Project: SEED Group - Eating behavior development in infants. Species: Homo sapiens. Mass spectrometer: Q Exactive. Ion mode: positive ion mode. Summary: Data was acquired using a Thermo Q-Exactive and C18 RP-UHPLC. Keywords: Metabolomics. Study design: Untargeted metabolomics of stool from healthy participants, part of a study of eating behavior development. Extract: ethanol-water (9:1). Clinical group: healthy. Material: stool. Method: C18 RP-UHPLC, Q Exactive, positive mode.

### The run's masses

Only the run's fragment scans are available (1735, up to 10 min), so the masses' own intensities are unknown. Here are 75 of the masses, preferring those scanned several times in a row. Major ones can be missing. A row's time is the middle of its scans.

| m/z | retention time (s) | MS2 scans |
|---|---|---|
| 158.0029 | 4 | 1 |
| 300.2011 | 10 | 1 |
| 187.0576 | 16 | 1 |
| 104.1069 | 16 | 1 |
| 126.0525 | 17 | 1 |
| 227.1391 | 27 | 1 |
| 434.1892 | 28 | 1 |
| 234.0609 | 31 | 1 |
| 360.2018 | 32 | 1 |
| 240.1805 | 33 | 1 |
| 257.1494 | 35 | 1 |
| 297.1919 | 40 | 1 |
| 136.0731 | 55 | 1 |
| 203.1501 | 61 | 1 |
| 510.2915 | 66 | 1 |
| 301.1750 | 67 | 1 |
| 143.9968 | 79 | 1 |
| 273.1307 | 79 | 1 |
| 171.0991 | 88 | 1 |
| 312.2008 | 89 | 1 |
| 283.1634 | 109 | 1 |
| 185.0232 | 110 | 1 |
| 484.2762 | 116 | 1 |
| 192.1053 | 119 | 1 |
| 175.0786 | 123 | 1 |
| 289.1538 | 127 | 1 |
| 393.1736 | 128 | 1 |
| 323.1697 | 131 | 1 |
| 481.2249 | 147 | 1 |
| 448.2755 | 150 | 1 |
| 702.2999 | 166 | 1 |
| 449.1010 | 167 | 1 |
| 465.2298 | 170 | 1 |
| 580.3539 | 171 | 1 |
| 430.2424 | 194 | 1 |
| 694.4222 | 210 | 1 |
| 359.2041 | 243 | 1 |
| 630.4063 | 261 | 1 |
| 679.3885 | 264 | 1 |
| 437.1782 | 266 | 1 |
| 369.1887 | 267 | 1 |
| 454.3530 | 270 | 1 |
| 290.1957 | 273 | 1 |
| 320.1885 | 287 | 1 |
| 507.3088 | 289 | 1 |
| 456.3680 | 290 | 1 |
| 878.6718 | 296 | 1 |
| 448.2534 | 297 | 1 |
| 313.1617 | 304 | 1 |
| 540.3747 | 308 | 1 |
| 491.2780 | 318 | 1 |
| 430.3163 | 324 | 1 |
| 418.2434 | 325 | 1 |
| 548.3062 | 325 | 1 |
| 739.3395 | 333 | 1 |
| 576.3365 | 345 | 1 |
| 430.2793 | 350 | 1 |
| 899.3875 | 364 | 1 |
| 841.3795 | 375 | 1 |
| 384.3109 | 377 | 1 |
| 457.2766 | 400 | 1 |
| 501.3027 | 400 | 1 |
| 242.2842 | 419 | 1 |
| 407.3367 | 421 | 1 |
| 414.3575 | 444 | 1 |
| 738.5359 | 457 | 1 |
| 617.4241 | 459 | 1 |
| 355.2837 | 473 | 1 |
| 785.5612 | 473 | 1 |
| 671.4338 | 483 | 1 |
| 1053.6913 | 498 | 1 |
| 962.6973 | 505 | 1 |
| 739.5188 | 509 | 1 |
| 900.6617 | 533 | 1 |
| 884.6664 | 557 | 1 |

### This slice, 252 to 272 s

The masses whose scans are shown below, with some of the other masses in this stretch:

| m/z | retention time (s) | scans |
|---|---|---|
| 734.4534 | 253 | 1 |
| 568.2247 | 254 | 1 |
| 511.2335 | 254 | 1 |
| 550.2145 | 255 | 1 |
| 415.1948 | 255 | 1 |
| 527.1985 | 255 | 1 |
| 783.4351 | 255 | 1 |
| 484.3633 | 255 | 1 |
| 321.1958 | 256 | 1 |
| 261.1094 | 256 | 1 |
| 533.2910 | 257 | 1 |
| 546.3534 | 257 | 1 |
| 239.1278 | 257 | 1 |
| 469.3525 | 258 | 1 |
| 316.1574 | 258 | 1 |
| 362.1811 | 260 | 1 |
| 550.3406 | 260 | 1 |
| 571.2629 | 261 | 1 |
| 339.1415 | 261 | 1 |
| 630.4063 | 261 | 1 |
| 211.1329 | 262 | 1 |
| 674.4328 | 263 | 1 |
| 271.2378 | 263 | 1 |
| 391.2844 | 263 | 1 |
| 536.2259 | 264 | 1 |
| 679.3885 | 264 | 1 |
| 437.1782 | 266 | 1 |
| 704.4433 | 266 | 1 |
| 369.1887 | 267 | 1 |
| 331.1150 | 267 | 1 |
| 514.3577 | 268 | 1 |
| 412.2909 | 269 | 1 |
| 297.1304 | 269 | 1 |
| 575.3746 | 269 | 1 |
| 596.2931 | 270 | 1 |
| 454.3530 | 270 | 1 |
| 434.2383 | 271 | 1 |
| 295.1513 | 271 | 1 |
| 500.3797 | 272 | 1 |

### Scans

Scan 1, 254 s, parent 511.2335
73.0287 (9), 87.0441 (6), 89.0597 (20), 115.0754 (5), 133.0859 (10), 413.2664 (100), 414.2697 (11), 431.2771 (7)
C24H40NaO8S+; most likely C24H40O8S as [M+Na]+. No structure assigned. Class: Steroids and steroid derivatives.
Peaks: 73.0287: C3H5O2+ | 87.0441: C4H7O2+ | 89.0597: C4H9O2+ | 115.0754: C6H11O2+ | 413.2664: C24H38NaO4+ | 431.2771: C24H40NaO5+

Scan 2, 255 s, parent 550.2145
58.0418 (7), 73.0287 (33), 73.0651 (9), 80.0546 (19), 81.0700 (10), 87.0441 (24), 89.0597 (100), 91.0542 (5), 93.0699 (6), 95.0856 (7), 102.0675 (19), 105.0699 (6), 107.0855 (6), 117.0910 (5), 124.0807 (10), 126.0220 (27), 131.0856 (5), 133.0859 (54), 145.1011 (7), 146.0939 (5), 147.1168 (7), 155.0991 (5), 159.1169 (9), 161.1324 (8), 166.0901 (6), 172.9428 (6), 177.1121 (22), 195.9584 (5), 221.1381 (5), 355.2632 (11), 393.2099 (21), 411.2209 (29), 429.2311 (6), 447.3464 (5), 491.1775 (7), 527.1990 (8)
Small ions: 161.1324 C12H17+, 159.1169 C12H15+, 147.1168 C11H15+, 145.1011 C11H13+, 131.0856 C10H11+, 107.0855 C8H11+, 105.0699 C8H9+, 95.0856 C7H11+, 93.0699 C7H9+, 91.0542 C7H7+, 89.0597 C4H9O2+, 87.0441 C4H7O2+, 81.0700 C6H9+, 73.0651 C4H9O+, 73.0287 C3H5O2+. Formula: undetermined. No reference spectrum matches.

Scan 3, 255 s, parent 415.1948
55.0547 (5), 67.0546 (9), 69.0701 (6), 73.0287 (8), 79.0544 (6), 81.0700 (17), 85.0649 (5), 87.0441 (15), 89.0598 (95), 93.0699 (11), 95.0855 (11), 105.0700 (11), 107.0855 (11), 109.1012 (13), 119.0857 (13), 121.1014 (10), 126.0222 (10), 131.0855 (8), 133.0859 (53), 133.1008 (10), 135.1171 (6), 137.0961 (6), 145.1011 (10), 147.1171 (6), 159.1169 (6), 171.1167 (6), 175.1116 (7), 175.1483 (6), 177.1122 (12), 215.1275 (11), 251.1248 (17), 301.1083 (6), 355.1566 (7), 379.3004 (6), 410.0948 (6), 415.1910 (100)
Small ions: 171.1167 C13H15+, 159.1169 C12H15+, 147.1171 C11H15+, 145.1011 C11H13+, 137.0961 C9H13O+, 135.1171 C10H15+, 131.0855 C10H11+, 121.1014 C9H13+, 119.0857 C9H11+, 109.1012 C8H13+, 107.0855 C8H11+, 105.0700 C8H9+, 95.0855 C7H11+, 93.0699 C7H9+, 89.0598 C4H9O2+, 87.0441 C4H7O2+, 85.0649 C5H9O+, 81.0700 C6H9+, 79.0544 C6H7+, 73.0287 C3H5O2+, 69.0701 C5H9+, 67.0546 C5H7+, 55.0547 C4H7+. Formula candidates: C20H31O9+ 0.39. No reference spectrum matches. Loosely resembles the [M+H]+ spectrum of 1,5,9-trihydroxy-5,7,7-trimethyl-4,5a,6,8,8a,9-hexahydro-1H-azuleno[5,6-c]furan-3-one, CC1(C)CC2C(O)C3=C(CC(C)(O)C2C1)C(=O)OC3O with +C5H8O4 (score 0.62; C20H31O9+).

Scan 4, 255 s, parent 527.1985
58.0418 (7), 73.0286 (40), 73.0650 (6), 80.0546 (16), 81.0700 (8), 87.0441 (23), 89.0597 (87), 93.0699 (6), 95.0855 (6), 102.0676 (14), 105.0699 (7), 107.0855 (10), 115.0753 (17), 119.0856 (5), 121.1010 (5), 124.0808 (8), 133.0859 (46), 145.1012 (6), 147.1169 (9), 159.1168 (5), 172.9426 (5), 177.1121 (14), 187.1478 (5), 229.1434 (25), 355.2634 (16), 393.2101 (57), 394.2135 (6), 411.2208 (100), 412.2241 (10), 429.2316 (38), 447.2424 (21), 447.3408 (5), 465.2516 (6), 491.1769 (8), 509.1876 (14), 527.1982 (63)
Neutral losses: H2O to 509.1876, SO3 to 447.2424. Small ions: 147.1169 C11H15+, 145.1012 C11H13+, 121.1010 C9H13+, 115.0753 C6H11O2+, 107.0855 C8H11+, 105.0699 C8H9+, 95.0855 C7H11+, 93.0699 C7H9+, 89.0597 C4H9O2+, 87.0441 C4H7O2+, 81.0700 C6H9+, 73.0650 C4H9O+, 73.0286 C3H5O2+. Formula: undetermined. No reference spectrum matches.

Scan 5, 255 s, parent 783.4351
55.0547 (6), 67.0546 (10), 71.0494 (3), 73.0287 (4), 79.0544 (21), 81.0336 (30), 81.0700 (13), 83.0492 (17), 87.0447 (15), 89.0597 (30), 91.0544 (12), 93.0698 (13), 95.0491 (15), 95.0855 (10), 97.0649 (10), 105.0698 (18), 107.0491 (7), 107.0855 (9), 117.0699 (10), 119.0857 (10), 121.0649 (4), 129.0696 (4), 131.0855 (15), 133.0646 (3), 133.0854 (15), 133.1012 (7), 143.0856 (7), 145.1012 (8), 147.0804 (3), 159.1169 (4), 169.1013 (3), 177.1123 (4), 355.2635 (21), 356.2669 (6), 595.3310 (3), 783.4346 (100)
C35H68NaO17+; most likely C35H68O17 as [M+Na]+. No structure assigned. This ion alone may not settle the call.
Peaks: 55.0547: C4H7+ | 67.0546: C5H7+ | 71.0494: C4H7O+ | 73.0287: C3H5O2+ | 79.0544: C6H7+ | 81.0336: C5H5O+ | 81.0700: C6H9+ | 83.0492: C5H7O+ | 87.0447: C4H7O2+ | 89.0597: C4H9O2+ | 91.0544: C7H7+ | 93.0698: C7H9+ | 95.0491: C6H7O+ | 95.0855: C7H11+ | 97.0649: C6H9O+ | 105.0698: C8H9+ | 107.0491: C7H7O+ | 107.0855: C8H11+ | 117.0699: C9H9+ | 119.0857: C9H11+ | 121.0649: C8H9O+ | 129.0696: C10H9+ | 131.0855: C10H11+ | 133.0646: C9H9O+ | 143.0856: C11H11+ | 145.1012: C11H13+ | 147.0804: C10H11O+ | 159.1169: C12H15+ | 169.1013: C13H13+ | 177.1123: C8H17O4+ | 355.2635: C24H35O2+ | 783.4346: precursor

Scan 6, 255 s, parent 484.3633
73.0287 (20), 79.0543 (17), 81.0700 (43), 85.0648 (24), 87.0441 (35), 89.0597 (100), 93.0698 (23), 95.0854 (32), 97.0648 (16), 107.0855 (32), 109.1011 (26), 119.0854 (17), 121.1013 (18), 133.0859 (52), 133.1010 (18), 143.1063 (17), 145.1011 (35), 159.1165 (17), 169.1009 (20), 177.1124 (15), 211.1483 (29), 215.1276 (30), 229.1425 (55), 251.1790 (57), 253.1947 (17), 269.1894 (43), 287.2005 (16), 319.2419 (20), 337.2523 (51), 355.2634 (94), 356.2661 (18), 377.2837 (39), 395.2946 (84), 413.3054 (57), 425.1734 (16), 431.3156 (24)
C27H50NO6+; most likely C27H46O6 as [M+NH4]+. No structure assigned. Class: Steroids and steroid derivatives.
Peaks: 73.0287: C3H5O2+ | 79.0543: C6H7+ | 81.0700: C6H9+ | 85.0648: C5H9O+ | 87.0441: C4H7O2+ | 93.0698: C7H9+ | 95.0854: C7H11+ | 97.0648: C6H9O+ | 107.0855: C8H11+ | 109.1011: C8H13+ | 119.0854: C9H11+ | 121.1013: C9H13+ | 143.1063: C8H15O2+ | 145.1011: C11H13+ | 159.1165: C12H15+ | 169.1009: C13H13+ | 211.1483: C16H19+ | 215.1276: C11H19O4+ | 229.1425: C12H21O4+ | 251.1790: C19H23+ | 253.1947: C19H25+ | 337.2523: C24H33O+ | 355.2634: C24H35O2+ | 395.2946: C27H39O2+ | 413.3054: C27H41O3+ | 431.3156: C27H43O4+

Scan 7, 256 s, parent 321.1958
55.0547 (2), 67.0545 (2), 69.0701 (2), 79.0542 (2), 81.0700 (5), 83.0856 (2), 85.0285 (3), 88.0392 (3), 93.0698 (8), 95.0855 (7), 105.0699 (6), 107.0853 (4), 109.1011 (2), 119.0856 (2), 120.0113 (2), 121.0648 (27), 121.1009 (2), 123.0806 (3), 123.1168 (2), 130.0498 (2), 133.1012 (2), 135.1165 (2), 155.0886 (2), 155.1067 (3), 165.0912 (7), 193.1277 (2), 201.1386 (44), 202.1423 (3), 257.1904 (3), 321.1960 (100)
Tentative composition C21H25N2O+.
Peaks: 55.0547: C4H7+ | 67.0545: C5H7+ | 69.0701: C5H9+ | 79.0542: C6H7+ | 81.0700: C6H9+ | 83.0856: C6H11+ | 93.0698: C7H9+ | 95.0855: C7H11+ | 105.0699: C8H9+ | 107.0853: C8H11+ | 109.1011: C8H13+ | 119.0856: C9H11+ | 121.0648: C8H9O+ | 121.1009: C9H13+ | 123.0806: C8H11O+ | 123.1168: C9H15+ | 135.1165: C10H15+ | 201.1386: C13H17N2+ | 321.1960: precursor

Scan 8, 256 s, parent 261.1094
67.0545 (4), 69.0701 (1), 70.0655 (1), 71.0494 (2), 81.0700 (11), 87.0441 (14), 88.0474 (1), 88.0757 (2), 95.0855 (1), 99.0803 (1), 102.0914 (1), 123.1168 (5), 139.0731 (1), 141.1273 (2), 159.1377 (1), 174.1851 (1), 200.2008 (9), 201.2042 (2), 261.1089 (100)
Ion formula C13H18NaO4+; adduct and structure open. This ion alone may not settle the call.
Peaks: 67.0545: C5H7+ | 69.0701: C5H9+ | 71.0494: C4H7O+ | 81.0700: C6H9+ | 87.0441: C4H7O2+ | 95.0855: C7H11+ | 99.0803: C6H11O+ | 123.1168: C9H15+ | 139.0731: C6H12NaO2+ | 141.1273: C9H17O+ | 261.1089: precursor

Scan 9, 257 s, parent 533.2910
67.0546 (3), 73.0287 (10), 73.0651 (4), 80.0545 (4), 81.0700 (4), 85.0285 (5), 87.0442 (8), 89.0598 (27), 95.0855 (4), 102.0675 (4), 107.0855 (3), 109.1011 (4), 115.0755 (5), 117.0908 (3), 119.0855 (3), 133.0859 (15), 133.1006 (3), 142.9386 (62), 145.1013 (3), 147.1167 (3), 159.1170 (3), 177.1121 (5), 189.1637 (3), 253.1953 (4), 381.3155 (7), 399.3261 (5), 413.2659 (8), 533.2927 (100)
Tentative composition C24H46NaO11+. This ion alone may not settle the call.

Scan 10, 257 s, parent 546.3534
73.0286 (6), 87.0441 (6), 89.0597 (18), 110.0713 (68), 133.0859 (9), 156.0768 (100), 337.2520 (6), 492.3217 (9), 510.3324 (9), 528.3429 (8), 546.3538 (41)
C30H48N3O6+; most likely C30H47N3O6 as [M+H]+. No structure assigned. Class: Steroids and steroid derivatives.
Chance of each structure for C30H47N3O6 [M+H]+: His-CA, CC(CCC(=O)NC(Cc1cnc[nH]1)C(=O)O)C1CCC2C3C(O)CC4CC(O)CCC4(C)C3CC(O)C12C (0.14) | His-bMCA, CC(CCC(=O)NC(Cc1cnc[nH]1)C(=O)O)C1CCC2C3C(O)C(O)C4CC(O)CCC4(C)C3CCC12C (in silico) (0.08) | other (0.78)
Peaks: 73.0286: C3H5O2+ | 87.0441: C4H7O2+ | 110.0713: C5H8N3+ | 156.0768: C6H10N3O2+ | 337.2520: C24H33O+ | 492.3217: C30H42N3O3+ | 510.3324: C30H44N3O4+ | 528.3429: C30H46N3O5+ | 546.3538: precursor

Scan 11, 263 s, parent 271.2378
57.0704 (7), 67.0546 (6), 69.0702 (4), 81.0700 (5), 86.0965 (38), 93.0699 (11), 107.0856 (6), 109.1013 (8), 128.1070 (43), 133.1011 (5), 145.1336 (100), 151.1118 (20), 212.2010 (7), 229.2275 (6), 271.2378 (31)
C15H31N2O2+; most likely C15H30N2O2 as [M+H]+. No structure assigned.
Chance of each structure for C15H30N2O2 [M+H]+: CCCCCCCC(=O)NCCCCCNC(C)=O (in silico) (0.20) | other (0.80)
Peaks: 57.0704: C4H9+ | 67.0546: C5H7+ | 69.0702: C5H9+ | 81.0700: C6H9+ | 86.0965: C5H12N+ | 93.0699: C7H9+ | 107.0856: C8H11+ | 109.1013: C8H13+ | 128.1070: C7H14NO+ | 145.1336: C7H17N2O+ | 212.2010: C13H26NO+ | 229.2275: C13H29N2O+ | 271.2378: precursor

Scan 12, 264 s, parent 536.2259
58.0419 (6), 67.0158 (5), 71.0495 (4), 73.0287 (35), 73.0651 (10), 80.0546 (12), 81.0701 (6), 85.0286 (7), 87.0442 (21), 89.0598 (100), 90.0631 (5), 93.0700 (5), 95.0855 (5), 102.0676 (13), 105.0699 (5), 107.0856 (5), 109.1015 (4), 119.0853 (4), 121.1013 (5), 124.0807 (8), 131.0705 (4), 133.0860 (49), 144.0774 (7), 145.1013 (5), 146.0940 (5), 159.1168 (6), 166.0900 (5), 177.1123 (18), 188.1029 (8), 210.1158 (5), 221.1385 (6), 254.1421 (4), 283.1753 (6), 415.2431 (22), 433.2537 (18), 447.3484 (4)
Small ions: 159.1168 C12H15+, 121.1013 C9H13+, 107.0856 C8H11+, 95.0855 C7H11+, 89.0598 C4H9O2+, 87.0442 C4H7O2+, 85.0286 C4H5O2+, 81.0701 C6H9+, 73.0651 C4H9O+, 73.0287 C3H5O2+. Formula: undetermined. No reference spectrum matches.

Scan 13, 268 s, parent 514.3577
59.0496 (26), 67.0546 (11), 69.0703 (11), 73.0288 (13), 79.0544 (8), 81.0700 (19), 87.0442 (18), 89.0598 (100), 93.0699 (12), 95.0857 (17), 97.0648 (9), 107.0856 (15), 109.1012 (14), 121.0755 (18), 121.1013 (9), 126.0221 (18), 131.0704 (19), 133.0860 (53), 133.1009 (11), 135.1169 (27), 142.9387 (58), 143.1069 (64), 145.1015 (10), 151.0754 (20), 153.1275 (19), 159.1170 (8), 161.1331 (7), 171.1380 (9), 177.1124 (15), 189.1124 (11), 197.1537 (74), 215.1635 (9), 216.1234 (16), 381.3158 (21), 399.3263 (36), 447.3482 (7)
C24H52NO10+; most likely C24H48O10 as [M+NH4]+. No structure assigned. This scan alone may not settle the call.
Chance of each structure for C24H48O10 [M+NH4]+: CCCCCC(=O)OCCOCCOCCOCCOCCOCCOCCOCCOCC (0.24) | other (0.76)
Peaks: 59.0496: C3H7O+ | 67.0546: C5H7+ | 69.0703: C5H9+ | 73.0288: C3H5O2+ | 79.0544: C6H7+ | 81.0700: C6H9+ | 87.0442: C4H7O2+ | 89.0598: C4H9O2+ | 93.0699: C7H9+ | 95.0857: C7H11+ | 97.0648: C6H9O+ | 107.0856: C8H11+ | 109.1012: C8H13+ | 121.1013: C9H13+ | 131.0704: C6H11O3+ | 135.1169: C10H15+ | 143.1069: C8H15O2+ | 145.1015: C11H13+ | 151.0754: C9H11O2+ | 153.1275: C10H17O+ | 159.1170: C12H15+ | 161.1331: C12H17+ | 171.1380: C10H19O2+ | 177.1124: C8H17O4+ | 189.1124: C9H17O4+ | 197.1537: C12H21O2+ | 215.1635: C12H23O3+ | 216.1234: C10H18NO4+

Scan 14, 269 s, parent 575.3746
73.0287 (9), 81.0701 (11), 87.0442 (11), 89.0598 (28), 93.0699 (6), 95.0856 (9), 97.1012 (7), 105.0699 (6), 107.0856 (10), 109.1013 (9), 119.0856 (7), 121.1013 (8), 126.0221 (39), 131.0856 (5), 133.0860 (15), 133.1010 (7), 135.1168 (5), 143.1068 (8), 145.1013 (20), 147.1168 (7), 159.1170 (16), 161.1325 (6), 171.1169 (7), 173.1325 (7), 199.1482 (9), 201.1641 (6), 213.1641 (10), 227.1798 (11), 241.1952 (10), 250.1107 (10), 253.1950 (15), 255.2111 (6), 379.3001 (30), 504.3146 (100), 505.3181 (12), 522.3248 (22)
[M+NH4]+ of C29H51NO7S; a weak lead is CC(CCCC(C)C1CCC2C3C(O)CC4CC(O)CCC4(C)C3CC(O)C12C)C(=O)NCCS(=O)(=O)O or something close to it. Class: Steroids and steroid derivatives.
Chance of each structure for C29H51NO7S [M+NH4]+: CC(CCCC(C)C1CCC2C3C(O)CC4CC(O)CCC4(C)C3CC(O)C12C)C(=O)NCCS(=O)(=O)O (0.22) | CC(CCCC(C)C1CCC2C3C(O)CC4CC(O)CC(O)C4(C)C3CCC12C)C(=O)NCCS(=O)(=O)O (0.04) | other (0.74)
Peaks: 73.0287: C3H5O2+ | 81.0701: C6H9+ | 87.0442: C4H7O2+ | 93.0699: C7H9+ | 95.0856: C7H11+ | 97.1012: C7H13+ | 105.0699: C8H9+ | 107.0856: C8H11+ | 109.1013: C8H13+ | 119.0856: C9H11+ | 121.1013: C9H13+ | 126.0221: C2H8NO3S+ | 131.0856: C10H11+ | 135.1168: C10H15+ | 143.1068: C8H15O2+ | 145.1013: C11H13+ | 147.1168: C11H15+ | 159.1170: C12H15+ | 161.1325: C12H17+ | 171.1169: C13H15+ | 173.1325: C13H17+ | 199.1482: C15H19+ | 201.1641: C15H21+ | 213.1641: C16H21+ | 227.1798: C17H23+ | 241.1952: C18H25+ | 250.1107: C10H20NO4S+ | 253.1950: C19H25+ | 255.2111: C19H27+ | 504.3146: C29H46NO4S+ | 522.3248: C29H48NO5S+

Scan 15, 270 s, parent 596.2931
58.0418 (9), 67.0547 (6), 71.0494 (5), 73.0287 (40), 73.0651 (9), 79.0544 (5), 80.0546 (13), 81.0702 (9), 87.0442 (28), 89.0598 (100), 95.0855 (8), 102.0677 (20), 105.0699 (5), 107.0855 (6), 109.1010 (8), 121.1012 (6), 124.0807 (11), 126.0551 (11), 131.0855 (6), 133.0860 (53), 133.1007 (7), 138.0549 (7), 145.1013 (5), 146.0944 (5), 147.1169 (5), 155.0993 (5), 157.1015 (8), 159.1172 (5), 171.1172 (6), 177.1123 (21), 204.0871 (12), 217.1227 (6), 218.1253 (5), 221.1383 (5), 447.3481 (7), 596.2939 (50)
Formula candidates: C26H46NO14+ 0.73. The first would be C26H45NO14 as [M+H]+. Under C26H46NO14+: assigned ions: 221.1383 C10H21O5+, 217.1227 C14H17O2+, 204.0871 C8H14NO5+, 177.1123 C8H17O4+, 171.1172 C13H15+, 159.1172 C12H15+, 157.1015 C12H13+, 147.1169 C11H15+, 145.1013 C11H13+, 138.0549 C7H8NO2+, 131.0855 C10H11+, 126.0551 C6H8NO2+, 121.1012 C9H13+, 109.1010 C8H13+, 107.0855 C8H11+, 105.0699 C8H9+, 95.0855 C7H11+, 89.0598 C4H9O2+, 87.0442 C4H7O2+, 81.0702 C6H9+, 79.0544 C6H7+, 73.0651 C4H9O+, 73.0287 C3H5O2+, 71.0494 C4H7O+, 67.0547 C5H7+. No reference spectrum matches.

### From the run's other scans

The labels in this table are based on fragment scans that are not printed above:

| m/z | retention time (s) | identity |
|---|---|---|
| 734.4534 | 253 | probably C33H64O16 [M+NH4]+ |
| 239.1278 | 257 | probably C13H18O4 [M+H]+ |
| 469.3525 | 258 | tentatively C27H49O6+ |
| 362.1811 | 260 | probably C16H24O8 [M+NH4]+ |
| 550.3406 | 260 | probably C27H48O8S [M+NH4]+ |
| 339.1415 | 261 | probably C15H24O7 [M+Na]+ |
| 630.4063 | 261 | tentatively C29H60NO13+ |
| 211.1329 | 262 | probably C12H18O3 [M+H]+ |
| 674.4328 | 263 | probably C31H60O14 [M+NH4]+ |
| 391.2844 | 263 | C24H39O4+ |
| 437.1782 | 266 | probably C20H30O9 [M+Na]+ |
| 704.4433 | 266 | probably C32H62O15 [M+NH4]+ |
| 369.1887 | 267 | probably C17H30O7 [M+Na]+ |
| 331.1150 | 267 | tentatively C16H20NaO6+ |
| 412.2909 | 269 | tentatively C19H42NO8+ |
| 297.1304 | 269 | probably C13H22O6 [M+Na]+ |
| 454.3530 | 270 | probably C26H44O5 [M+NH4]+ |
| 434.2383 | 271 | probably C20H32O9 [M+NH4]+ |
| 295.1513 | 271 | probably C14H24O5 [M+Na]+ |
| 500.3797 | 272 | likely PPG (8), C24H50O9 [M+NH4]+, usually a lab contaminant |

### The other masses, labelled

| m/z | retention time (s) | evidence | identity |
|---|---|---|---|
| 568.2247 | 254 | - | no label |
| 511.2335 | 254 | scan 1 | probably C24H40O8S [M+Na]+ |
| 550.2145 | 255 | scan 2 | no label |
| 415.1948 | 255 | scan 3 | no label |
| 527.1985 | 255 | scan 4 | no label |
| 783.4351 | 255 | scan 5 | probably C35H68O17 [M+Na]+ |
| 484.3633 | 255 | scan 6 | probably C27H46O6 [M+NH4]+ |
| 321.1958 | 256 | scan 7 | tentatively C21H25N2O+ |
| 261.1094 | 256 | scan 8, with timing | probably [M+Na]+ of the molecule that gives 239.1278 (C13H18O4) |
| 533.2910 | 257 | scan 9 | tentatively C24H46NaO11+ |
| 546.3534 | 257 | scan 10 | probably C30H47N3O6 [M+H]+ |
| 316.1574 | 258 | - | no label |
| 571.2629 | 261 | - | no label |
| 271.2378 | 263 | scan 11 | probably C15H30N2O2 [M+H]+ |
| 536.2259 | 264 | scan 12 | no label |
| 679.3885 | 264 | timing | probably [M+Na]+ of the molecule that gives 674.4328 (C31H60O14) |
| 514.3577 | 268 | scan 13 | probably C24H48O10 [M+NH4]+ |
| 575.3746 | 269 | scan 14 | tentatively CC(CCCC(C)C1CCC2C3C(O)CC4CC(O)CCC4(C)C3CC(O)C12C)C(=O)NCCS(=O)(=O)O or an isomer, C29H51NO7S [M+NH4]+ |
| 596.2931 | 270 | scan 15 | no label |

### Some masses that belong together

- At 257 s, 2 masses probably come from one molecule, C13H18O4: 239.1278 [M+H]+ and 261.1094 [M+Na]+.
- At 263 s, 2 masses probably come from one molecule, C31H60O14: 674.4328 [M+NH4]+ and 679.3885 [M+Na]+.